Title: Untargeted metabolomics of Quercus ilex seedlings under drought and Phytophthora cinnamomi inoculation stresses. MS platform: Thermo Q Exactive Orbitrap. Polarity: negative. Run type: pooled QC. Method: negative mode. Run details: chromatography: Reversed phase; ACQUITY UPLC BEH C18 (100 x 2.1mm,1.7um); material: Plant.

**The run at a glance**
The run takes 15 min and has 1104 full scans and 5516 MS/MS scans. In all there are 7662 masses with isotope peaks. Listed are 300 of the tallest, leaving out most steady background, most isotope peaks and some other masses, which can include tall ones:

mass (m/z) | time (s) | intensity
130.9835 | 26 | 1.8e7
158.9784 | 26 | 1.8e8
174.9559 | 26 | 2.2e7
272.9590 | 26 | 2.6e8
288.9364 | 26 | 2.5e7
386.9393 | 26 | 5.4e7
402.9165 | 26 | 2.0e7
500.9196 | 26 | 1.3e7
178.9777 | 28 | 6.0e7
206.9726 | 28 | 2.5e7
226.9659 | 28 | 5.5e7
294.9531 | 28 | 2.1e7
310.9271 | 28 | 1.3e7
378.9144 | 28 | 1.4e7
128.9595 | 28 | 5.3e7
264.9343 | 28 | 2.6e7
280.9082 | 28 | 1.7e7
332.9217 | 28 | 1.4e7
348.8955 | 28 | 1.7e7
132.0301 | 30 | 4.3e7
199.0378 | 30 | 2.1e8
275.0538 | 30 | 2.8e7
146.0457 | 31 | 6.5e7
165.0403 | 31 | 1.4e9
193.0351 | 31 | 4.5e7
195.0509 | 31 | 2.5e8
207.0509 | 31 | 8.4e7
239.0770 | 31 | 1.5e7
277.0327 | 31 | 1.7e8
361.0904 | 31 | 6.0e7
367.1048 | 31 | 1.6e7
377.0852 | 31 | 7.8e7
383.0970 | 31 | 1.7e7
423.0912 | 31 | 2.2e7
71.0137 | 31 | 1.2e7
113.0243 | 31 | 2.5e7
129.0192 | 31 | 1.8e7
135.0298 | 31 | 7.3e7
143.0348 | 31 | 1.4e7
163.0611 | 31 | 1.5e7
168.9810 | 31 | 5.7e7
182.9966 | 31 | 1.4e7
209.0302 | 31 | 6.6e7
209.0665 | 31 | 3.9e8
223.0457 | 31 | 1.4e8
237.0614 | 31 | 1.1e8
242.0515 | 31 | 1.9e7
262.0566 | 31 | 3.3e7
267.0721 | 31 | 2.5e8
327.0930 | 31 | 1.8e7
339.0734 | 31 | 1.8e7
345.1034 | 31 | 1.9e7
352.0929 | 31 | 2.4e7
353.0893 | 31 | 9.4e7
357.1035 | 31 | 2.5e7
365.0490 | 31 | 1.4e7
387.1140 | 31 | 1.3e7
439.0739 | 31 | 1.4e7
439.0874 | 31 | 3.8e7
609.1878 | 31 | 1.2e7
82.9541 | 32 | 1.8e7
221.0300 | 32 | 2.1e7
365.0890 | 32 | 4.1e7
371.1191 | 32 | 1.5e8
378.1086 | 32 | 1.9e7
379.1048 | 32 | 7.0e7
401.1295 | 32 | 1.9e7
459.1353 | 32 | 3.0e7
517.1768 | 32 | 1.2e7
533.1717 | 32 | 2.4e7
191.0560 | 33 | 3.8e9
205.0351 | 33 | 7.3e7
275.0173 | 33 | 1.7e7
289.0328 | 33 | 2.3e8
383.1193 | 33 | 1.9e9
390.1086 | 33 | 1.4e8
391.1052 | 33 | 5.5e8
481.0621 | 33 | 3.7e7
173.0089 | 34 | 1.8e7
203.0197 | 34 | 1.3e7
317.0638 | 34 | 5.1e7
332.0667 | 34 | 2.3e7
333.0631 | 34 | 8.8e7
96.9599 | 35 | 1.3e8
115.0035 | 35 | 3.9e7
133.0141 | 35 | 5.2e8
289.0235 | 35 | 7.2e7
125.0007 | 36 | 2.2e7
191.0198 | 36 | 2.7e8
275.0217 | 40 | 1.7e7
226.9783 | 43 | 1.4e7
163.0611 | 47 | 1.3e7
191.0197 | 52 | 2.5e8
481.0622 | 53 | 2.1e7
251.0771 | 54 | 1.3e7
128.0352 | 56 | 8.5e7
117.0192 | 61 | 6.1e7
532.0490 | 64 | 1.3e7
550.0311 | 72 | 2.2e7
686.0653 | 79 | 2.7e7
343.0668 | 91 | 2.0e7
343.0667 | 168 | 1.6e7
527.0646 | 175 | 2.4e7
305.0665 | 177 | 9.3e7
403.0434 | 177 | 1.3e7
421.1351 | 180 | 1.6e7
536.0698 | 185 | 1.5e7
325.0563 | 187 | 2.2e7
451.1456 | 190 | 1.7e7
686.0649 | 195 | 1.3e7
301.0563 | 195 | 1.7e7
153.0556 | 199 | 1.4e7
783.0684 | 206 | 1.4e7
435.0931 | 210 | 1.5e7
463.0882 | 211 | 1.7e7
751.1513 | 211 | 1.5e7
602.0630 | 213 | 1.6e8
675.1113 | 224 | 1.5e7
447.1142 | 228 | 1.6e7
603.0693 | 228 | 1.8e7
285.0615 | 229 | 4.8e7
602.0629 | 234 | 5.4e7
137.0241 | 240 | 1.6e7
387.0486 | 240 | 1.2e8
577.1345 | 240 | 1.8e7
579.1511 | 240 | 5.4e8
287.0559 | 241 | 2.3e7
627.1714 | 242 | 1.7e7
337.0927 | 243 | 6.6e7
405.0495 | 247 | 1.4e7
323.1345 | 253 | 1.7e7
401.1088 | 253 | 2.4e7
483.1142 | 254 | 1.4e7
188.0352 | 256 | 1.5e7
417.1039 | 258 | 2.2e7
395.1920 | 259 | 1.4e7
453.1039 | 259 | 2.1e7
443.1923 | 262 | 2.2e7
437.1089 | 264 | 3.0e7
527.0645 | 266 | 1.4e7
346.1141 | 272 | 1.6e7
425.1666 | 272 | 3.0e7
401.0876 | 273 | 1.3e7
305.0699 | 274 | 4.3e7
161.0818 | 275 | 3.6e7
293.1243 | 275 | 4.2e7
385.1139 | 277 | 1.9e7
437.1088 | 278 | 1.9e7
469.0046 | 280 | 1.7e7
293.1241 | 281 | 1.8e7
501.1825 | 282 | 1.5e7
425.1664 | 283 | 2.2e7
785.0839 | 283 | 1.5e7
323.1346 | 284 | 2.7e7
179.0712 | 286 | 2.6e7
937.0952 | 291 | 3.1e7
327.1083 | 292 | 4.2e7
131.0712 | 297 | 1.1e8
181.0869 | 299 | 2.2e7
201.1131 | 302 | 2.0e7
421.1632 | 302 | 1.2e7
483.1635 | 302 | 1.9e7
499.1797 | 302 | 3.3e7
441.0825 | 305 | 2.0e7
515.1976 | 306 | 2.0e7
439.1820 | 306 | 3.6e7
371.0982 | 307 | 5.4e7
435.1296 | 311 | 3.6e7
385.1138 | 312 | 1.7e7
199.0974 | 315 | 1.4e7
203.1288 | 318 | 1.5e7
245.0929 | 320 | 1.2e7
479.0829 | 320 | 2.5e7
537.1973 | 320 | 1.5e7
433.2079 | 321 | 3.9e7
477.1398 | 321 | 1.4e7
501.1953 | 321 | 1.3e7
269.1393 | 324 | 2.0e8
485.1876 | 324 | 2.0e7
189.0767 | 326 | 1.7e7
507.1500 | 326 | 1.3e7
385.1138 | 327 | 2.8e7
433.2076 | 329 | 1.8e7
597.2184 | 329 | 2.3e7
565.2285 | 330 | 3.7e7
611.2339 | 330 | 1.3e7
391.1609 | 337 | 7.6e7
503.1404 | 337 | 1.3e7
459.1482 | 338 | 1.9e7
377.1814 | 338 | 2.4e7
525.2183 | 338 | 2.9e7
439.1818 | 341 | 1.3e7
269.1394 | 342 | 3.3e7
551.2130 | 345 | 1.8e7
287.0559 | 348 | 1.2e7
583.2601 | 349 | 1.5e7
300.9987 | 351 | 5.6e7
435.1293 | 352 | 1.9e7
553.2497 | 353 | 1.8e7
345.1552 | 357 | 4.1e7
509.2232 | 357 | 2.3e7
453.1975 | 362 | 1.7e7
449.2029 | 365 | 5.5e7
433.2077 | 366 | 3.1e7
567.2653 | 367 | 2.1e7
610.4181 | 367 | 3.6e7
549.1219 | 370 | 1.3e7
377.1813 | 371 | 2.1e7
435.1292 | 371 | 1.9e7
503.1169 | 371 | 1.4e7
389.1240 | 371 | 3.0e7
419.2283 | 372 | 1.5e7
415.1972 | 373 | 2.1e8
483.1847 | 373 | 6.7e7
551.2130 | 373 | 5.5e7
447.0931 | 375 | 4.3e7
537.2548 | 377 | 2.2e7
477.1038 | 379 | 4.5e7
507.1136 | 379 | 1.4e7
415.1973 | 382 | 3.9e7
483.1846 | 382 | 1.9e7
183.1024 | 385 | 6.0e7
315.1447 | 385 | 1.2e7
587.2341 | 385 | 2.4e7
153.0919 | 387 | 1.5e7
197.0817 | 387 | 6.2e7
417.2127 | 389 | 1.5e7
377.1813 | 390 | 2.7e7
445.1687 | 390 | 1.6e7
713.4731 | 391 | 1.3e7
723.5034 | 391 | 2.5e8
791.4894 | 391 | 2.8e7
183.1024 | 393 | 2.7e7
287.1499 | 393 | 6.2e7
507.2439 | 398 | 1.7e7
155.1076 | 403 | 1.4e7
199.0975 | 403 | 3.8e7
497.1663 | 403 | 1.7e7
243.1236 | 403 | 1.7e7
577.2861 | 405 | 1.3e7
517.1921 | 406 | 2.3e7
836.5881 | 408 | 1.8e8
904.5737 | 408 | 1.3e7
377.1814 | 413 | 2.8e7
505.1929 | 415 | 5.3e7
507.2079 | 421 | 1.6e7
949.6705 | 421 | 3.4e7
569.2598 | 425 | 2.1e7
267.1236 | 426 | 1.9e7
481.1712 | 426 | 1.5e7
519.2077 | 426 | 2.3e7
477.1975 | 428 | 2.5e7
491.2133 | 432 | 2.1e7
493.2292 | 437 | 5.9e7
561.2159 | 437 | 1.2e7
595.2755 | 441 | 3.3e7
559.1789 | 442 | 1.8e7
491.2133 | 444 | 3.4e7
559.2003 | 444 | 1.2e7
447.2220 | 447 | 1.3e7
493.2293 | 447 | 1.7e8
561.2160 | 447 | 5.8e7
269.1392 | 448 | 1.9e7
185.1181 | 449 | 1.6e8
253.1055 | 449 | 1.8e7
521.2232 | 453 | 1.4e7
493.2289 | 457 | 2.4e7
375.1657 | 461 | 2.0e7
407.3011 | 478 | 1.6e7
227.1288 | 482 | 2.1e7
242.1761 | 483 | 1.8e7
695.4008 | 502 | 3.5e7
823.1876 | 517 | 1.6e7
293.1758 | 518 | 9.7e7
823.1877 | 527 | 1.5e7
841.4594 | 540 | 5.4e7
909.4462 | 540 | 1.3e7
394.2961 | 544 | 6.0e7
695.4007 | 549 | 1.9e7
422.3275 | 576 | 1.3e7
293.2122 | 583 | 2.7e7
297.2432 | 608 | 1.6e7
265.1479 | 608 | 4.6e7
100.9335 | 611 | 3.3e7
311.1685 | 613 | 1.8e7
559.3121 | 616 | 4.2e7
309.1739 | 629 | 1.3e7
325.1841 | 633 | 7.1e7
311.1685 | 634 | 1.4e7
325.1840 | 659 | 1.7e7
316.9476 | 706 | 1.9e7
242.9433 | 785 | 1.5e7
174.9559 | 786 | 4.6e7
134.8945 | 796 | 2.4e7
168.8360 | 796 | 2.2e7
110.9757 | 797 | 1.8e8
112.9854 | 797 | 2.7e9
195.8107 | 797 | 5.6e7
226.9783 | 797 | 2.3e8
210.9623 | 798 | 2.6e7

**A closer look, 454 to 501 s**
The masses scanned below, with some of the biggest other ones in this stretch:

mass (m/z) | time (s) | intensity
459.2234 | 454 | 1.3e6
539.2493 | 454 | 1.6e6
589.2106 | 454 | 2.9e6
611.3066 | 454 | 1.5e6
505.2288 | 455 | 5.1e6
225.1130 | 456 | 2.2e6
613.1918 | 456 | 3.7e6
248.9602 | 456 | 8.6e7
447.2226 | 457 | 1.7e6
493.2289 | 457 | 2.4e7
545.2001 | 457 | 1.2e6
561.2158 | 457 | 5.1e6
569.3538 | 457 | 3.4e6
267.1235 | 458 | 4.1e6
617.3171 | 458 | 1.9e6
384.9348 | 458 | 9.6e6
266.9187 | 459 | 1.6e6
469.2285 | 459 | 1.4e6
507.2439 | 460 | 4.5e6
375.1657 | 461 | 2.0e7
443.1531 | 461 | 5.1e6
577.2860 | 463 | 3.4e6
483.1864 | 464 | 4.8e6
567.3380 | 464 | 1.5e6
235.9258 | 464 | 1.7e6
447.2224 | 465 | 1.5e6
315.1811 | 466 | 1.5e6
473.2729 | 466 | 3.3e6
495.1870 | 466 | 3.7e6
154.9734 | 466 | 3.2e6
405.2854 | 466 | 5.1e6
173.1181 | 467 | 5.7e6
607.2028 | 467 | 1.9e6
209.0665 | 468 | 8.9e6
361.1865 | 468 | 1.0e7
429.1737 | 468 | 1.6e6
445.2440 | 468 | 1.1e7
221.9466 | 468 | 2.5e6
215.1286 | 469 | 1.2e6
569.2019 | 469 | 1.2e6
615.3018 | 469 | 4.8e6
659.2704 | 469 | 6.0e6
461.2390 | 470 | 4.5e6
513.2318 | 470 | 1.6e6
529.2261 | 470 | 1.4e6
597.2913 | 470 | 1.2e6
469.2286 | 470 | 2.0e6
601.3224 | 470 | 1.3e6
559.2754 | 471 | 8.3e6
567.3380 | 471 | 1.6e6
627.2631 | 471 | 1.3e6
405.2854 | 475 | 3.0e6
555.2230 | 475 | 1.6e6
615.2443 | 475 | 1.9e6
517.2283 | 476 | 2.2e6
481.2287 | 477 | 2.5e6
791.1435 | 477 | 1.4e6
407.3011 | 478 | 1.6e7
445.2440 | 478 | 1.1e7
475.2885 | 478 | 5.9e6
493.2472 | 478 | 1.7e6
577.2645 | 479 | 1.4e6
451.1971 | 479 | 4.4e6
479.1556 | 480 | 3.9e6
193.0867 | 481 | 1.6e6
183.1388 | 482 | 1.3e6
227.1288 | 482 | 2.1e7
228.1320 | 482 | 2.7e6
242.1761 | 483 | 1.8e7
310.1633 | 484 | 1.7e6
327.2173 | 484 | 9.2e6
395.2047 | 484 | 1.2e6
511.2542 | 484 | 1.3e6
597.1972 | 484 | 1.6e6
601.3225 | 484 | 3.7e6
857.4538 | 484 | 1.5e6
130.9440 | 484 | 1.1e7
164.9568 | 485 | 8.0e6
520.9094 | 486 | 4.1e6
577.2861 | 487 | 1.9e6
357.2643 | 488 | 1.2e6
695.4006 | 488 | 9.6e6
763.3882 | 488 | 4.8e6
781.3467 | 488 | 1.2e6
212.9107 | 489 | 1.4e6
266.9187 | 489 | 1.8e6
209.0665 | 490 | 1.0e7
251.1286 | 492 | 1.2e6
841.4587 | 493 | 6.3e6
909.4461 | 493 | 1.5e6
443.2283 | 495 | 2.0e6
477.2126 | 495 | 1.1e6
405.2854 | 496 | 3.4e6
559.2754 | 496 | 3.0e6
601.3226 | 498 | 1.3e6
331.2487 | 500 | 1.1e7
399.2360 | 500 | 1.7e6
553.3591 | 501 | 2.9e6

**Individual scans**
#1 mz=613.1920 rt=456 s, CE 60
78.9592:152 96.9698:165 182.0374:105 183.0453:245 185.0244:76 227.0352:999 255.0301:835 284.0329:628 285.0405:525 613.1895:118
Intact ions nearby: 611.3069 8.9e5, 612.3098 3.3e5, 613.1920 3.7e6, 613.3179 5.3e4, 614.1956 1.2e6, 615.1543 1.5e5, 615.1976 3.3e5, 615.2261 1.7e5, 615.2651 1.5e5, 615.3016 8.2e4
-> [M-H]- of C31H34O13; a weak lead is CC(C)(O)C1CC=C(C(=O)OCC2OC(Oc3c(-c4ccc(O)cc4)oc4cc(O)cc(O)c4c3=O)C(O)C(O)C2O)CC1 or something close to it. Likely class: Flavonoids.
Possible structures for C31H34O13 [M-H]- (probability): CC(C)(O)C1CC=C(C(=O)OCC2OC(Oc3c(-c4ccc(O)cc4)oc4cc(O)cc(O)c4c3=O)C(O)C(O)C2O)CC1 (0.39) | none of these (0.61)
Fragment ions: 613.1895 = C31H33O13- precursor | 285.0405 = C15H9O6- | 284.0329 = C15H8O6-• | 227.0352 = C13H7O4- | 183.0453 = C12H7O2-

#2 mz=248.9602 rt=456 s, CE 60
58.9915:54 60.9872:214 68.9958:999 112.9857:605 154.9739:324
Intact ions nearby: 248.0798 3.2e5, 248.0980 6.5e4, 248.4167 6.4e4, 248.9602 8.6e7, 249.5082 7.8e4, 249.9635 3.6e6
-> Reads as inorganic or metal-containing ion.

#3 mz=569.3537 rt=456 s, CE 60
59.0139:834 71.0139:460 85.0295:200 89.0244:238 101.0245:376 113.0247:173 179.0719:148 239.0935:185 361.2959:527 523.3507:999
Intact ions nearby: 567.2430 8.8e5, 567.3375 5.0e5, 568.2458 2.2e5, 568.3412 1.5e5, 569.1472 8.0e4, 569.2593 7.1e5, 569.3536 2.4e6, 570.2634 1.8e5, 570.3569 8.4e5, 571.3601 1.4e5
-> Composition C27H53O12-; not identified further.
Fragment ions: 361.2959 = C20H41O5- | 239.0935 = C12H15O5- | 179.0719 = C10H11O3- | 113.0247 = C5H5O3- | 101.0245 = C4H5O3- | 89.0244 = C3H5O3- | 85.0295 = C4H5O2- | 71.0139 = C3H3O2- | 59.0139 = C2H3O2-

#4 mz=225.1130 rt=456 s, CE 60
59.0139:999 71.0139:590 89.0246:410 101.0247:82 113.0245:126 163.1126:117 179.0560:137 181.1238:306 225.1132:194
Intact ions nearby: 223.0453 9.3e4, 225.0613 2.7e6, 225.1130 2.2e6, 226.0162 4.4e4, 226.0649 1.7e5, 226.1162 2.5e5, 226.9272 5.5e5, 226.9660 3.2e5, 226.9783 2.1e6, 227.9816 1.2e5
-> Likely formula C12H18O4 ([M-H]-, ion C12H17O4-). The spectrum may be mixed.
Fragment ions: 225.1132 = C12H17O4- precursor | 181.1238 = C11H17O2- (CO2 lost) | 163.1126 = C11H15O- (CH2O3 lost) | 113.0245 = C5H5O3- (C7H12O lost) | 101.0247 = C4H5O3- (C8H12O lost) | 89.0246 = C3H5O3- (C9H12O lost) | 71.0139 = C3H3O2- (C9H14O2 lost) | 59.0139 = C2H3O2- (C10H14O2 lost)

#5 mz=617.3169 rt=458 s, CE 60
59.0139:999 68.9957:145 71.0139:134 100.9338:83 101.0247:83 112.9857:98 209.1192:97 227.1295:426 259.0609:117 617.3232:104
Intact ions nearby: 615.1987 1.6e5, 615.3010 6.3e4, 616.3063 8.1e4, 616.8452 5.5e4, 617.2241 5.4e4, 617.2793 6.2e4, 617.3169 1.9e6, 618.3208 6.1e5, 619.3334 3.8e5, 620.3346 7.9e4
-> Ion formula probably C30H49O13-.
Fragment ions: 617.3232 = C30H49O13- precursor | 259.0609 = C14H11O5- | 227.1295 = C12H19O4- | 209.1192 = C12H17O3- | 101.0247 = C4H5O3- | 71.0139 = C3H3O2- | 59.0139 = C2H3O2-

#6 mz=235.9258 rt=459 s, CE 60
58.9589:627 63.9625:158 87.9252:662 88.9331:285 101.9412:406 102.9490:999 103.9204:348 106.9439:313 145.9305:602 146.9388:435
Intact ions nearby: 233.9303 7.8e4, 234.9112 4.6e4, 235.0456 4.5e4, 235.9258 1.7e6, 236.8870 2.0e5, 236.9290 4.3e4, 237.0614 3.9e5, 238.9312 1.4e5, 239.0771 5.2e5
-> Reads as inorganic or metal-containing ion.

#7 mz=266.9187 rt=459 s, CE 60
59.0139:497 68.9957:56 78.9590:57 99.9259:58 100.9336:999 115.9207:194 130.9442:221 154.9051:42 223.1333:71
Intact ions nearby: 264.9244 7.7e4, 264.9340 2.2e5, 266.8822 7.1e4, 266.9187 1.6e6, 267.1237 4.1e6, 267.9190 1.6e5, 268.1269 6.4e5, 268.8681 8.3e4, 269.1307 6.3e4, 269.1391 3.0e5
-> Reads as inorganic or metal-containing ion. The spectrum may be mixed.

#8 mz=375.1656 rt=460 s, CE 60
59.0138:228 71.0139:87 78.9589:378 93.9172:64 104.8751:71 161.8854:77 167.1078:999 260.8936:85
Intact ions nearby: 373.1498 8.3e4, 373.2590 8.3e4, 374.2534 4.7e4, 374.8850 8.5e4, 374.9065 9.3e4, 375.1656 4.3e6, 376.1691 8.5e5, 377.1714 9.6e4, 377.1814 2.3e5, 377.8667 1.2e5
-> Likely formula C16H26O7 ([M+HCOO]-, ion C17H27O9-).
Fragment ions: 167.1078 = C10H15O2- | 71.0139 = C3H3O2- | 59.0138 = C2H3O2-

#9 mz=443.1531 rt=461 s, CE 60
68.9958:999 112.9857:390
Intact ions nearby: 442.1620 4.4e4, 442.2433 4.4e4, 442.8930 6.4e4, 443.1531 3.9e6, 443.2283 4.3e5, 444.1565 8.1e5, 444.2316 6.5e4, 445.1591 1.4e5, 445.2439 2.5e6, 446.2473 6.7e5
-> Comes out with scan 8, and the two masses fit one molecule, C16H26O7, as [M+HCOO]- there and [M+HCOO+HCOONa]- here. The ion is then C18H28NaO11-.
Fragment ions: 112.9857 = C2H2NaO4- | 68.9958 = CH2NaO2-

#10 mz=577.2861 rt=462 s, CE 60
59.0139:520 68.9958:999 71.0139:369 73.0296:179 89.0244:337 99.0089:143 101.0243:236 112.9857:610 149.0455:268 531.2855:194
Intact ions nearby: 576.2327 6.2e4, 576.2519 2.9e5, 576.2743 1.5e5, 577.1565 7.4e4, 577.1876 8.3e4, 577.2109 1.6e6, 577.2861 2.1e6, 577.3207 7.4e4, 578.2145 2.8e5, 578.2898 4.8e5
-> Composition C27H45O13-; not identified further.
Fragment ions: 149.0455 = C5H9O5- | 101.0243 = C4H5O3- | 99.0089 = C4H3O3- | 89.0244 = C3H5O3- | 73.0296 = C3H5O2- | 71.0139 = C3H3O2- | 59.0139 = C2H3O2-

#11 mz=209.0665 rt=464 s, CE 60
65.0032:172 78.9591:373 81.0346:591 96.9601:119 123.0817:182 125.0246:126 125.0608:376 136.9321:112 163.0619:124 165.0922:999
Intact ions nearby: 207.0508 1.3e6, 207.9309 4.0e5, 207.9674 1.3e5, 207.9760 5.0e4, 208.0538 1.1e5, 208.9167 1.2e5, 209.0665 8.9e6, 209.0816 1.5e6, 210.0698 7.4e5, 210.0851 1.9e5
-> Composition C7H13O7-; not identified further.

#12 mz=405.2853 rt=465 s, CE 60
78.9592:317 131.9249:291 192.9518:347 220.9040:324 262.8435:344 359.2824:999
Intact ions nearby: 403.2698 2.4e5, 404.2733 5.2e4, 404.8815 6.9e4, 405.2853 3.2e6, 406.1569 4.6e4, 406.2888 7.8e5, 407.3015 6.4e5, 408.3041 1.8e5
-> Composition C21H41O7-; not identified further. This scan alone may not settle the call. Some main peaks are unassigned, so the spectrum may be mixed.

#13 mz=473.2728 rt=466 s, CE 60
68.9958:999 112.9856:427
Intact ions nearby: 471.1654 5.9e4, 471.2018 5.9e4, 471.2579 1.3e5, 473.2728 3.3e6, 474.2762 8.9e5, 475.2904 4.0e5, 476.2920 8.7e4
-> Ion formula probably C22H42NaO9-. This ion alone may not settle the call.
Fragment ions: 112.9856 = C2H2NaO4- | 68.9958 = CH2NaO2-

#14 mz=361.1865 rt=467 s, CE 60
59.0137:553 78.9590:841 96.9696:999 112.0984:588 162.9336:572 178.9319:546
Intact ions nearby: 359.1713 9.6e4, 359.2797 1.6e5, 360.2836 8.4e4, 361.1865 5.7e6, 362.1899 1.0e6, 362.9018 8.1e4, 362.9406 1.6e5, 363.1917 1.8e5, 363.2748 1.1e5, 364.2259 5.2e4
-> Ion formula probably C17H29O8-. This ion alone may not settle the call. Some main peaks are unassigned, so the spectrum may be mixed.

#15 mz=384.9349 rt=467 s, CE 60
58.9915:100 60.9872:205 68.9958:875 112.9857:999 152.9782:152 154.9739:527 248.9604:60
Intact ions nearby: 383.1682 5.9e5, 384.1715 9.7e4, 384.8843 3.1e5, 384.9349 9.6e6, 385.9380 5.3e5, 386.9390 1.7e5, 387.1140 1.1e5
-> Reads as inorganic or metal-containing ion.

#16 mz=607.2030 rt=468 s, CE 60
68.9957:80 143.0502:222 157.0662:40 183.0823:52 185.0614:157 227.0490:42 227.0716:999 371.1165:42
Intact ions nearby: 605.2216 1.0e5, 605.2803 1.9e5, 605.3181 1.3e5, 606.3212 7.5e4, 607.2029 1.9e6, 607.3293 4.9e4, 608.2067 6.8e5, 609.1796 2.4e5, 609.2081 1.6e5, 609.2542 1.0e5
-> Ion formula probably C29H35O14-.
Fragment ions: 227.0716 = C14H11O3- | 185.0614 = C12H9O2- | 183.0823 = C13H11O- | 157.0662 = C11H9O- | 143.0502 = C10H7O-

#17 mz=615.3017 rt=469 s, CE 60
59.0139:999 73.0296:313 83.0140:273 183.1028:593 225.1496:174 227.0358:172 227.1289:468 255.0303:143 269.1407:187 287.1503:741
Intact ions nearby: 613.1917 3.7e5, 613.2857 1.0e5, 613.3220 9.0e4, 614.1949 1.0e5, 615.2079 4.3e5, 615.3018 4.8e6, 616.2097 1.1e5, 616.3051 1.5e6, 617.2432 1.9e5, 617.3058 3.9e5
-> Ion formula probably C30H47O13-.
Fragment ions: 287.1503 = C14H23O6- | 227.1289 = C12H19O4- | 227.0358 = C13H7O4- | 225.1496 = C13H21O3- | 183.1028 = C10H15O3- | 83.0140 = C4H3O2- | 73.0296 = C3H5O2- | 59.0139 = C2H3O2-

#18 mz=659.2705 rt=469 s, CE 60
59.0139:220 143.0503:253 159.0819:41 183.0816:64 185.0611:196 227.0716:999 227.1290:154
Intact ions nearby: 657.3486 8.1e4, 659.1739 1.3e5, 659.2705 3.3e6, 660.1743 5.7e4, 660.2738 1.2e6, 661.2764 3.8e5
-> Likely formula C34H44O13 ([M-H]-, ion C34H43O13-).
Fragment ions: 227.1290 = C12H19O4- | 227.0716 = C14H11O3- | 185.0611 = C12H9O2- | 183.0816 = C13H11O- | 159.0819 = C11H11O- | 143.0503 = C10H7O- | 59.0139 = C2H3O2-

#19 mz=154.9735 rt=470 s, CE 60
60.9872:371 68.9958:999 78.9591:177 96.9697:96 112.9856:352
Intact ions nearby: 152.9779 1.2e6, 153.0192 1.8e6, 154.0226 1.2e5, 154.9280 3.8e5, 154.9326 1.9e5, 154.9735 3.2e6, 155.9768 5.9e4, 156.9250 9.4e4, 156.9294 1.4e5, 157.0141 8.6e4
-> Reads as inorganic or metal-containing ion.

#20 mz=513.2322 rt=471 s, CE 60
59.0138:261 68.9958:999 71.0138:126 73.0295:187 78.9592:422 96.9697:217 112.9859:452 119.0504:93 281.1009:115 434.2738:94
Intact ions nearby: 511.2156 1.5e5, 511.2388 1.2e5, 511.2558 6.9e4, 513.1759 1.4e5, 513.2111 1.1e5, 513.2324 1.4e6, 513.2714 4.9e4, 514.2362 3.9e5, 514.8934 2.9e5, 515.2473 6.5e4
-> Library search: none. Formula: undetermined. Low-mass fragments fit 73.0295 C3H5O2-, 71.0138 C3H3O2-, 59.0138 C2H3O2-.

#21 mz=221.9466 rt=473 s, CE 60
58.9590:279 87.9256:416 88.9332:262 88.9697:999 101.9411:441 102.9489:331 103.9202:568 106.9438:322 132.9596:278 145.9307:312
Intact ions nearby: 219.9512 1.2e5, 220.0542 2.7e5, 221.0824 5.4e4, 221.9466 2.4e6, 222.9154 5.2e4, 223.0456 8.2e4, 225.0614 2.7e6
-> Reads as inorganic or metal-containing ion.

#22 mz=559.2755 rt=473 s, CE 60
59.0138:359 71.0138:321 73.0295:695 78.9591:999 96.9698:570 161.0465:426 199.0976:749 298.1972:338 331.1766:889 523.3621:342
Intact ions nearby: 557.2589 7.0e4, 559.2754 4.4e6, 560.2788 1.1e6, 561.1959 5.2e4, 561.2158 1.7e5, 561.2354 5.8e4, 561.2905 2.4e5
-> Ion formula probably C27H43O12-. Some main peaks are unassigned, so the spectrum may be mixed.

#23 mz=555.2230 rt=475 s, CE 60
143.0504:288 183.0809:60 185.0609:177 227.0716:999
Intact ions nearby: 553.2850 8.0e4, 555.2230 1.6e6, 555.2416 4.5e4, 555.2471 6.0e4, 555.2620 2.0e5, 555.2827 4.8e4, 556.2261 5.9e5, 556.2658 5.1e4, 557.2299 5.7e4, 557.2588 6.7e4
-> Ion formula probably C30H35O10-.
Fragment ions: 227.0716 = C14H11O3- | 185.0609 = C12H9O2- | 183.0809 = C13H11O- | 143.0504 = C10H7O-

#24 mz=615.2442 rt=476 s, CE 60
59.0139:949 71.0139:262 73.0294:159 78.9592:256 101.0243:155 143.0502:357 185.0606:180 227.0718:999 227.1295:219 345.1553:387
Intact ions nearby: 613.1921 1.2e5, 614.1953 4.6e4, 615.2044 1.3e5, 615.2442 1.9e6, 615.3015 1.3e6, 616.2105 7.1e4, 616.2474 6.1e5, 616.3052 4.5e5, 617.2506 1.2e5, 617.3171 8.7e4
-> Ion formula probably C32H39O12-.
Fragment ions: 345.1553 = C16H25O8- | 227.1295 = C12H19O4- | 227.0718 = C14H11O3- | 185.0606 = C12H9O2- | 143.0502 = C10H7O- | 101.0243 = C4H5O3- | 73.0294 = C3H5O2- | 71.0139 = C3H3O2- | 59.0139 = C2H3O2-

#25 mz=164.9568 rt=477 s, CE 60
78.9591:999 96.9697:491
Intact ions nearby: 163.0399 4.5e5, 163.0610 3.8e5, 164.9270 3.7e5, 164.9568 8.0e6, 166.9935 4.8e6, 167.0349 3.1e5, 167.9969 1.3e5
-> [M+Na-2H]- of CH5O6P; best candidate, uncertain: dihydroxymethyl dihydrogen phosphate, O=P(O)(O)OC(O)O. This ion alone may not settle the call.
Fragment ions: 96.9697 = H2O4P- (CHNaO2 lost) | 78.9591 = O3P- (CH3NaO3 lost)

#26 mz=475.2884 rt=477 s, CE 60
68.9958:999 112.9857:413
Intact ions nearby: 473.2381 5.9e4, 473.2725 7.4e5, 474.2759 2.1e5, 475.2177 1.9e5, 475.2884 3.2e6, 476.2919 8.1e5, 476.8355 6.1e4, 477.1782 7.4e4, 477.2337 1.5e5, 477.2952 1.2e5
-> Ion formula probably C22H44NaO9-. This ion alone may not settle the call.
Fragment ions: 112.9857 = C2H2NaO4- | 68.9958 = CH2NaO2-

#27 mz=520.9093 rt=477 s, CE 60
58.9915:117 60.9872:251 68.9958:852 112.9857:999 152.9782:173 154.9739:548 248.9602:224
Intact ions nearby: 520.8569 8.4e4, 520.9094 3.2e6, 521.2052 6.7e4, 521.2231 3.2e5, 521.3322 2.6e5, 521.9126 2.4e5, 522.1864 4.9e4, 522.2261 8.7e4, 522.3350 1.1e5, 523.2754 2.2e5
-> Reads as inorganic or metal-containing ion.

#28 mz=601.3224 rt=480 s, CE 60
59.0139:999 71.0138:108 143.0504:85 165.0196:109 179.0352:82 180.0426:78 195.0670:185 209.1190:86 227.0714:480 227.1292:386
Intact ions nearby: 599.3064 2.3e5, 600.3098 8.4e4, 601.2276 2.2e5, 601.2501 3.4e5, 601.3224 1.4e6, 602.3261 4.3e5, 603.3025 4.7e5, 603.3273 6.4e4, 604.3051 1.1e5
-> Likely formula C30H50O12 ([M-H]-, ion C30H49O12-). This scan alone may not settle the call.
Fragment ions: 227.1292 = C12H19O4- | 227.0714 = C14H11O3- | 209.1190 = C12H17O3- | 195.0670 = C10H11O4- | 179.0352 = C9H7O4- | 165.0196 = C8H5O4- | 143.0504 = C10H7O- | 71.0138 = C3H3O2- | 59.0139 = C2H3O2-

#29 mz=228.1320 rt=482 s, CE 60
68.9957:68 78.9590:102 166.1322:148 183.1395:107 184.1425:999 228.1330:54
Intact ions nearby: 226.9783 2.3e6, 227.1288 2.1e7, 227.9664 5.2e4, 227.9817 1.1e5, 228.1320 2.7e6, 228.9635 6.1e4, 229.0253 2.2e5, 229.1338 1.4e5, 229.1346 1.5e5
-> Composition C12H19O4-; not identified further. The selected precursor is its M+1 isotope peak.

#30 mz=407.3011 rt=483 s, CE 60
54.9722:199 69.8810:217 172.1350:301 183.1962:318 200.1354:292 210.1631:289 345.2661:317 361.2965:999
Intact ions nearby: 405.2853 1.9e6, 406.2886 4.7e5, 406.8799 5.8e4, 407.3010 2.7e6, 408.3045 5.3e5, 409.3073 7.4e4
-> Ion formula probably C21H43O7-. This scan alone may not settle the call.

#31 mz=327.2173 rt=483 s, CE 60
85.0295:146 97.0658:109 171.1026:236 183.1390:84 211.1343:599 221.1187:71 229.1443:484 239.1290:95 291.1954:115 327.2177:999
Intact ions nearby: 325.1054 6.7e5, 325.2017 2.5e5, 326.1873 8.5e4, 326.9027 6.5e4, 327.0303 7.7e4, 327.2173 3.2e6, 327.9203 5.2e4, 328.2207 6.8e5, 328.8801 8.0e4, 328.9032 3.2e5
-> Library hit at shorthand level: FA 18:2;O3 | C18H32O5 | [M-H]-. Compound class: fatty acid.
Fragment ions: 327.2177 = C18H31O5- precursor | 239.1290 = C13H19O4- (C5H12O lost) | 229.1443 = C12H21O4- (C6H10O lost) | 211.1343 = C12H19O3- (C6H12O2 lost) | 183.1390 = C11H19O2- (C7H12O3 lost) | 171.1026 = C9H15O3- (C9H16O2 lost) | 97.0658 = C6H9O- | 85.0295 = C4H5O2-

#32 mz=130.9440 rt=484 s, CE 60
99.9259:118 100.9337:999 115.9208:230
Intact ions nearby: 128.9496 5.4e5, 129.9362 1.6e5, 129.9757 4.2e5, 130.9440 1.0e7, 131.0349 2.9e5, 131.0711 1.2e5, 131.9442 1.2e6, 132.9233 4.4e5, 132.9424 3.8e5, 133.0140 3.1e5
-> Reads as inorganic or metal-containing ion.

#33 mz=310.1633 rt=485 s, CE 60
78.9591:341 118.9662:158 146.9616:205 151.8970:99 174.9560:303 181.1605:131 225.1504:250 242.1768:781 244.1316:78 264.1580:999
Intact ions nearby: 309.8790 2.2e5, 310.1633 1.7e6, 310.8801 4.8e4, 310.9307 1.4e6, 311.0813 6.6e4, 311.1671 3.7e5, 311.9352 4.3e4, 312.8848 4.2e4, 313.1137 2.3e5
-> Composition C14H25NNaO5-; not identified further. Likely class: Fatty Acyls. This ion alone may not settle the call.
Fragment ions: 264.1580 = C13H23NNaO3- (CH2O2 lost) | 242.1768 = C13H24NO3- (CHNaO2 lost) | 225.1504 = C13H21O3- (CH4NNaO2 lost) | 181.1605 = C12H21O- (C2H4NNaO4 lost)

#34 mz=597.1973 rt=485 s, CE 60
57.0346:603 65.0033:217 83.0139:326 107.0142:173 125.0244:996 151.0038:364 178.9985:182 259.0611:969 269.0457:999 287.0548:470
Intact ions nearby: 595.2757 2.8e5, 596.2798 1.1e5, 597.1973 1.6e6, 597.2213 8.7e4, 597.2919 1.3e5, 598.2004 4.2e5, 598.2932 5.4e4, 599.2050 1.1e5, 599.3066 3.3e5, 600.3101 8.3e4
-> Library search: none. Formula: undetermined. Low-mass fragments fit 125.0244 C6H5O3-, 83.0139 C4H3O2-, 57.0346 C3H5O-.

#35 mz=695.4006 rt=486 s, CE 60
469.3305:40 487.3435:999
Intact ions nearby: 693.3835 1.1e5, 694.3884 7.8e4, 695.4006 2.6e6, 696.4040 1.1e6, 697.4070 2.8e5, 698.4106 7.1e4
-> Likely formula C36H58O10 ([M+HCOO]-, ion C37H59O12-).
Possible structures for C36H58O10 [M+HCOO]- (probability): Pedunculoside, CC1CCC2(C(=O)OC3OC(CO)C(O)C(O)C3O)CCC3(C)C(=CCC4C5(C)CCC(O)C(C)(CO)C5CCC43C)C2C1(C)O (0.19) | Rosamultin, CC1CCC2(C(=O)OC3OC(CO)C(O)C(O)C3O)CCC3(C)C(=CCC4C5(C)CC(O)C(O)C(C)(C)C5CCC43C)C2C1(C)O (0.09) | none of these (0.72)
Fragment ions: 487.3435 = C30H47O5-

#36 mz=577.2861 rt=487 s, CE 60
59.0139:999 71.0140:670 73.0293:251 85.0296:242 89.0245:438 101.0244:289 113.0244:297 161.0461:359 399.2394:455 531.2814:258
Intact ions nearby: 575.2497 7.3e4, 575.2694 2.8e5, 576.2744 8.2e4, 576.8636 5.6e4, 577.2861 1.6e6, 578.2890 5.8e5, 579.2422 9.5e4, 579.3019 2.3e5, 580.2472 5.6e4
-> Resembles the [M+HCOO]- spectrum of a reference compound (CC12CCC(C(OC3OC(COC4OCC(O)(CO)C4O)C(O)C(O)C3O)C1)C(C)(C)O2, m/z 509.2240); the precursor differs by +C5H8. So [M+HCOO]- of C26H44O11. The scaffold is a hypothesis.
Fragment ions: 531.2814 = C26H43O11- (CH2O2 lost) | 399.2394 = C21H35O7- (C6H10O6 lost) | 161.0461 = C6H9O5- | 113.0244 = C5H5O3- | 101.0244 = C4H5O3- | 89.0245 = C3H5O3- | 85.0296 = C4H5O2- | 73.0293 = C3H5O2- | 71.0140 = C3H3O2- | 59.0139 = C2H3O2-

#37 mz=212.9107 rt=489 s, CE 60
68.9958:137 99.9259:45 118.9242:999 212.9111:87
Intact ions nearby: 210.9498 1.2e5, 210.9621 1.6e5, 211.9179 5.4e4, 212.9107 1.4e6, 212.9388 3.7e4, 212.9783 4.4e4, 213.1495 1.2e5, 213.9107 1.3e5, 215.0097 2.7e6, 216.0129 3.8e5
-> Reads as inorganic or metal-containing ion.

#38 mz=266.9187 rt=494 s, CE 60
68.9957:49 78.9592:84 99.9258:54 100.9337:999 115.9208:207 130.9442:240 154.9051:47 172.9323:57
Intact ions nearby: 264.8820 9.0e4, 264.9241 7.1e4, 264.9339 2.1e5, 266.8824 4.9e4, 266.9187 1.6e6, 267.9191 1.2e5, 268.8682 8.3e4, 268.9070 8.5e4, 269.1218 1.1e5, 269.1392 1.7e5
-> Reads as inorganic or metal-containing ion.

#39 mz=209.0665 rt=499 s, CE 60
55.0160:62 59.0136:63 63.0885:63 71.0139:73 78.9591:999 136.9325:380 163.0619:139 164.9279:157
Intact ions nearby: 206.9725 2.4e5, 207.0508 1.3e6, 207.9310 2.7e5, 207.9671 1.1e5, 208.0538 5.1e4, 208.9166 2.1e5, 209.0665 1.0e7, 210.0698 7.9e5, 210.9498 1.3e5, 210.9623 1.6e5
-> Ion formula probably C7H13O7-. Some main peaks are unassigned, so the spectrum may be mixed.

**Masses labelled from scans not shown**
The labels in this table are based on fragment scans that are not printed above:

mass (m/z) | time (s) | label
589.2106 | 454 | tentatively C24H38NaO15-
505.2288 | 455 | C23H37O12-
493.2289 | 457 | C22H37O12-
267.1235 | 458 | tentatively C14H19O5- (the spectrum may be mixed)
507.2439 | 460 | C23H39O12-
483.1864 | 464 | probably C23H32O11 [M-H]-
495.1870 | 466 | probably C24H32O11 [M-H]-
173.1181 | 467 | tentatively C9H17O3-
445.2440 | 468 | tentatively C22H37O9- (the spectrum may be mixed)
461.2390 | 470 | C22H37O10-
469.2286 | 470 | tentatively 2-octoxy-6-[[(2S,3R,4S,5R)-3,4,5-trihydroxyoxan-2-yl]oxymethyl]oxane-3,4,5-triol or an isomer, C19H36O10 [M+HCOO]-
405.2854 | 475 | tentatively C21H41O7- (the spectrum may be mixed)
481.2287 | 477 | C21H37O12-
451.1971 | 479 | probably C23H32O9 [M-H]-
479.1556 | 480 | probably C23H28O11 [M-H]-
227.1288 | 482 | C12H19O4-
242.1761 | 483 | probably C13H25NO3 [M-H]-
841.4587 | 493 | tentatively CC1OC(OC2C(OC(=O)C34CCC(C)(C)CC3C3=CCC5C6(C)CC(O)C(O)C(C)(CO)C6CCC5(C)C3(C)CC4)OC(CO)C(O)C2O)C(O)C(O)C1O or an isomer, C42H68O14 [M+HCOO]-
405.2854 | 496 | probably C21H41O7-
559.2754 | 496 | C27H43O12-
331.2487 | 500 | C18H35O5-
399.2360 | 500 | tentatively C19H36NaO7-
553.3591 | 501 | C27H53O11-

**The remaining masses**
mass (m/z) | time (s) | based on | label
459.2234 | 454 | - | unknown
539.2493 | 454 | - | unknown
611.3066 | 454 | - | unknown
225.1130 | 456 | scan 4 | probably C12H18O4 [M-H]- (the spectrum may be mixed)
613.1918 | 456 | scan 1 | tentatively CC(C)(O)C1CC=C(C(=O)OCC2OC(Oc3c(-c4ccc(O)cc4)oc4cc(O)cc(O)c4c3=O)C(O)C(O)C2O)CC1 or an isomer, C31H34O13 [M-H]-
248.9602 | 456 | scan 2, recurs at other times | probably an inorganic or metal-containing ion (perhaps background, or a peak's tail)
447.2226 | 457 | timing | probably [M-H]- of the molecule that gives 493.2289 (C21H36O10)
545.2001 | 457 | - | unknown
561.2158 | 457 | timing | probably [M+HCOO+HCOONa]- of the molecule that gives 493.2289 (C21H36O10)
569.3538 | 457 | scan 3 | C27H53O12-
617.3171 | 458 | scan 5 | tentatively C30H49O13-
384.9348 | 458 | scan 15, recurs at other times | probably an inorganic or metal-containing ion (perhaps background, or a peak's tail)
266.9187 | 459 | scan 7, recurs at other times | probably an inorganic or metal-containing ion (perhaps background, or a peak's tail)
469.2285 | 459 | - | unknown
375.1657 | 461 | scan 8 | probably C16H26O7 [M+HCOO]-
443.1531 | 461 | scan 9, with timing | probably [M+HCOO+HCOONa]- of the molecule that gives 375.1657 (C16H26O7)
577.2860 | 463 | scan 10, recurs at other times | C27H45O13- (perhaps background, or a peak's tail)
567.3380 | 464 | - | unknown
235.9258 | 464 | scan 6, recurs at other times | probably an inorganic or metal-containing ion (perhaps background, or a peak's tail)
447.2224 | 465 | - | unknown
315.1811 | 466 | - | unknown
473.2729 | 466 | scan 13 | tentatively C22H42NaO9-
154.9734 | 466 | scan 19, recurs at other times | probably an inorganic or metal-containing ion (perhaps background, or a peak's tail)
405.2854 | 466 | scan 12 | probably C21H41O7- (the spectrum may be mixed)
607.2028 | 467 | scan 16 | tentatively C29H35O14-
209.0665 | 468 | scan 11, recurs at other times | probably C7H13O7- (perhaps background, or a peak's tail)
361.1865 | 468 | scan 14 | tentatively C17H29O8- (the spectrum may be mixed)
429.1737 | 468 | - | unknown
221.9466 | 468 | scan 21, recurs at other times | probably an inorganic or metal-containing ion (perhaps background, or a peak's tail)
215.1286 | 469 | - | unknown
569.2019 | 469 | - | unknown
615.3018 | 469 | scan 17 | tentatively C30H47O13-
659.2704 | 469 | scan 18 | probably C34H44O13 [M-H]-
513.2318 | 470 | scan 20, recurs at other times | unknown (perhaps background, or a peak's tail)
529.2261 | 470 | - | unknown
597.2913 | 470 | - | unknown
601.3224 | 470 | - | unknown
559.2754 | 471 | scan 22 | tentatively C27H43O12- (the spectrum may be mixed)
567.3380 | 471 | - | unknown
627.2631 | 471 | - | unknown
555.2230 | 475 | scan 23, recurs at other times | tentatively C30H35O10- (perhaps background, or a peak's tail)
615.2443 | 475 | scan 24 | tentatively C32H39O12-
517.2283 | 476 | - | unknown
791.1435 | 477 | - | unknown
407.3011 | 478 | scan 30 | tentatively C21H43O7-
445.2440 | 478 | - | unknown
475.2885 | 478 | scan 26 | tentatively C22H44NaO9-
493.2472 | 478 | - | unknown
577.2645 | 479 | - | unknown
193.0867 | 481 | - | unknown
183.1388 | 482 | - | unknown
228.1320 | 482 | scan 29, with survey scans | probably an isotope peak of 227.1288
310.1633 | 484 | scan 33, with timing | probably [M-H+HCOONa]- of the molecule that gives 242.1761 (C13H25NO3)
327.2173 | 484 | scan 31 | putatively FA 18:2;O3, C18H32O5 [M-H]-
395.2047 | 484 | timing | probably [M-H+HCOONa]- of the molecule that gives 327.2173 (putatively FA 18:2;O3)
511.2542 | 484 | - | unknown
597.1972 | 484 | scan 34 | unknown
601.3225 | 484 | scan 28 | probably C30H50O12 [M-H]-
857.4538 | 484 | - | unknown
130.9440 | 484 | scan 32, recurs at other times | probably an inorganic or metal-containing ion (perhaps background, or a peak's tail)
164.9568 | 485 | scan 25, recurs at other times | tentatively dihydroxymethyl dihydrogen phosphate, CH5O6P [M+Na-2H]- (perhaps background, or a peak's tail)
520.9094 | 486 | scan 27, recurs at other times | probably an inorganic or metal-containing ion (perhaps background, or a peak's tail)
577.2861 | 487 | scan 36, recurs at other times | probably C26H44O11 [M+HCOO]- (perhaps background, or a peak's tail)
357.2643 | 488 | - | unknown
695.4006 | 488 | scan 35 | probably C36H58O10 [M+HCOO]-
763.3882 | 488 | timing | probably [M+HCOO+HCOONa]- of the molecule that gives 695.4006 (C36H58O10)
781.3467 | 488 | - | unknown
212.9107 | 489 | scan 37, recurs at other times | probably an inorganic or metal-containing ion (perhaps background, or a peak's tail)
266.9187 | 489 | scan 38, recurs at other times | probably an inorganic or metal-containing ion (perhaps background, or a peak's tail)
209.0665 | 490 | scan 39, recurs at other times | tentatively C7H13O7- (the spectrum may be mixed) (perhaps background, or a peak's tail)
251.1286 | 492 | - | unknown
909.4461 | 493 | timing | probably [M+HCOO+HCOONa]- of the molecule that gives 841.4587 (C42H68O14)
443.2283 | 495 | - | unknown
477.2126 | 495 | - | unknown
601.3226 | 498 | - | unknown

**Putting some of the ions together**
- At 457 s, 3 masses probably come from one molecule, C21H36O10: 493.2289 [M+HCOO]-, 447.2226 [M-H]- and 561.2158 [M+HCOO+HCOONa]-.
- At 461 s, 2 masses probably come from one molecule, C16H26O7: 375.1657 [M+HCOO]- and 443.1531 [M+HCOO+HCOONa]-.
- At 483 s, 2 masses probably come from one molecule, C13H25NO3: 242.1761 [M-H]- and 310.1633 [M-H+HCOONa]-.
- At 484 s, 2 masses probably come from one molecule, putatively FA 18:2;O3 (C18H32O5): 327.2173 [M-H]- and 395.2047 [M-H+HCOONa]-.
- At 488 s, 2 masses probably come from one molecule, C36H58O10: 695.4006 [M+HCOO]- and 763.3882 [M+HCOO+HCOONa]-.
- At 493 s, 2 masses probably come from one molecule, tentatively CC1OC(OC2C(OC(=O)C34CCC(C)(C)CC3C3=CCC5C6(C)CC(O)C(O)C(C)(CO)C6CCC5(C)C3(C)CC4)OC(CO)C(O)C2O)C(O)C(O)C1O or an isomer (C42H68O14): 841.4587 [M+HCOO]- and 909.4461 [M+HCOO+HCOONa]-.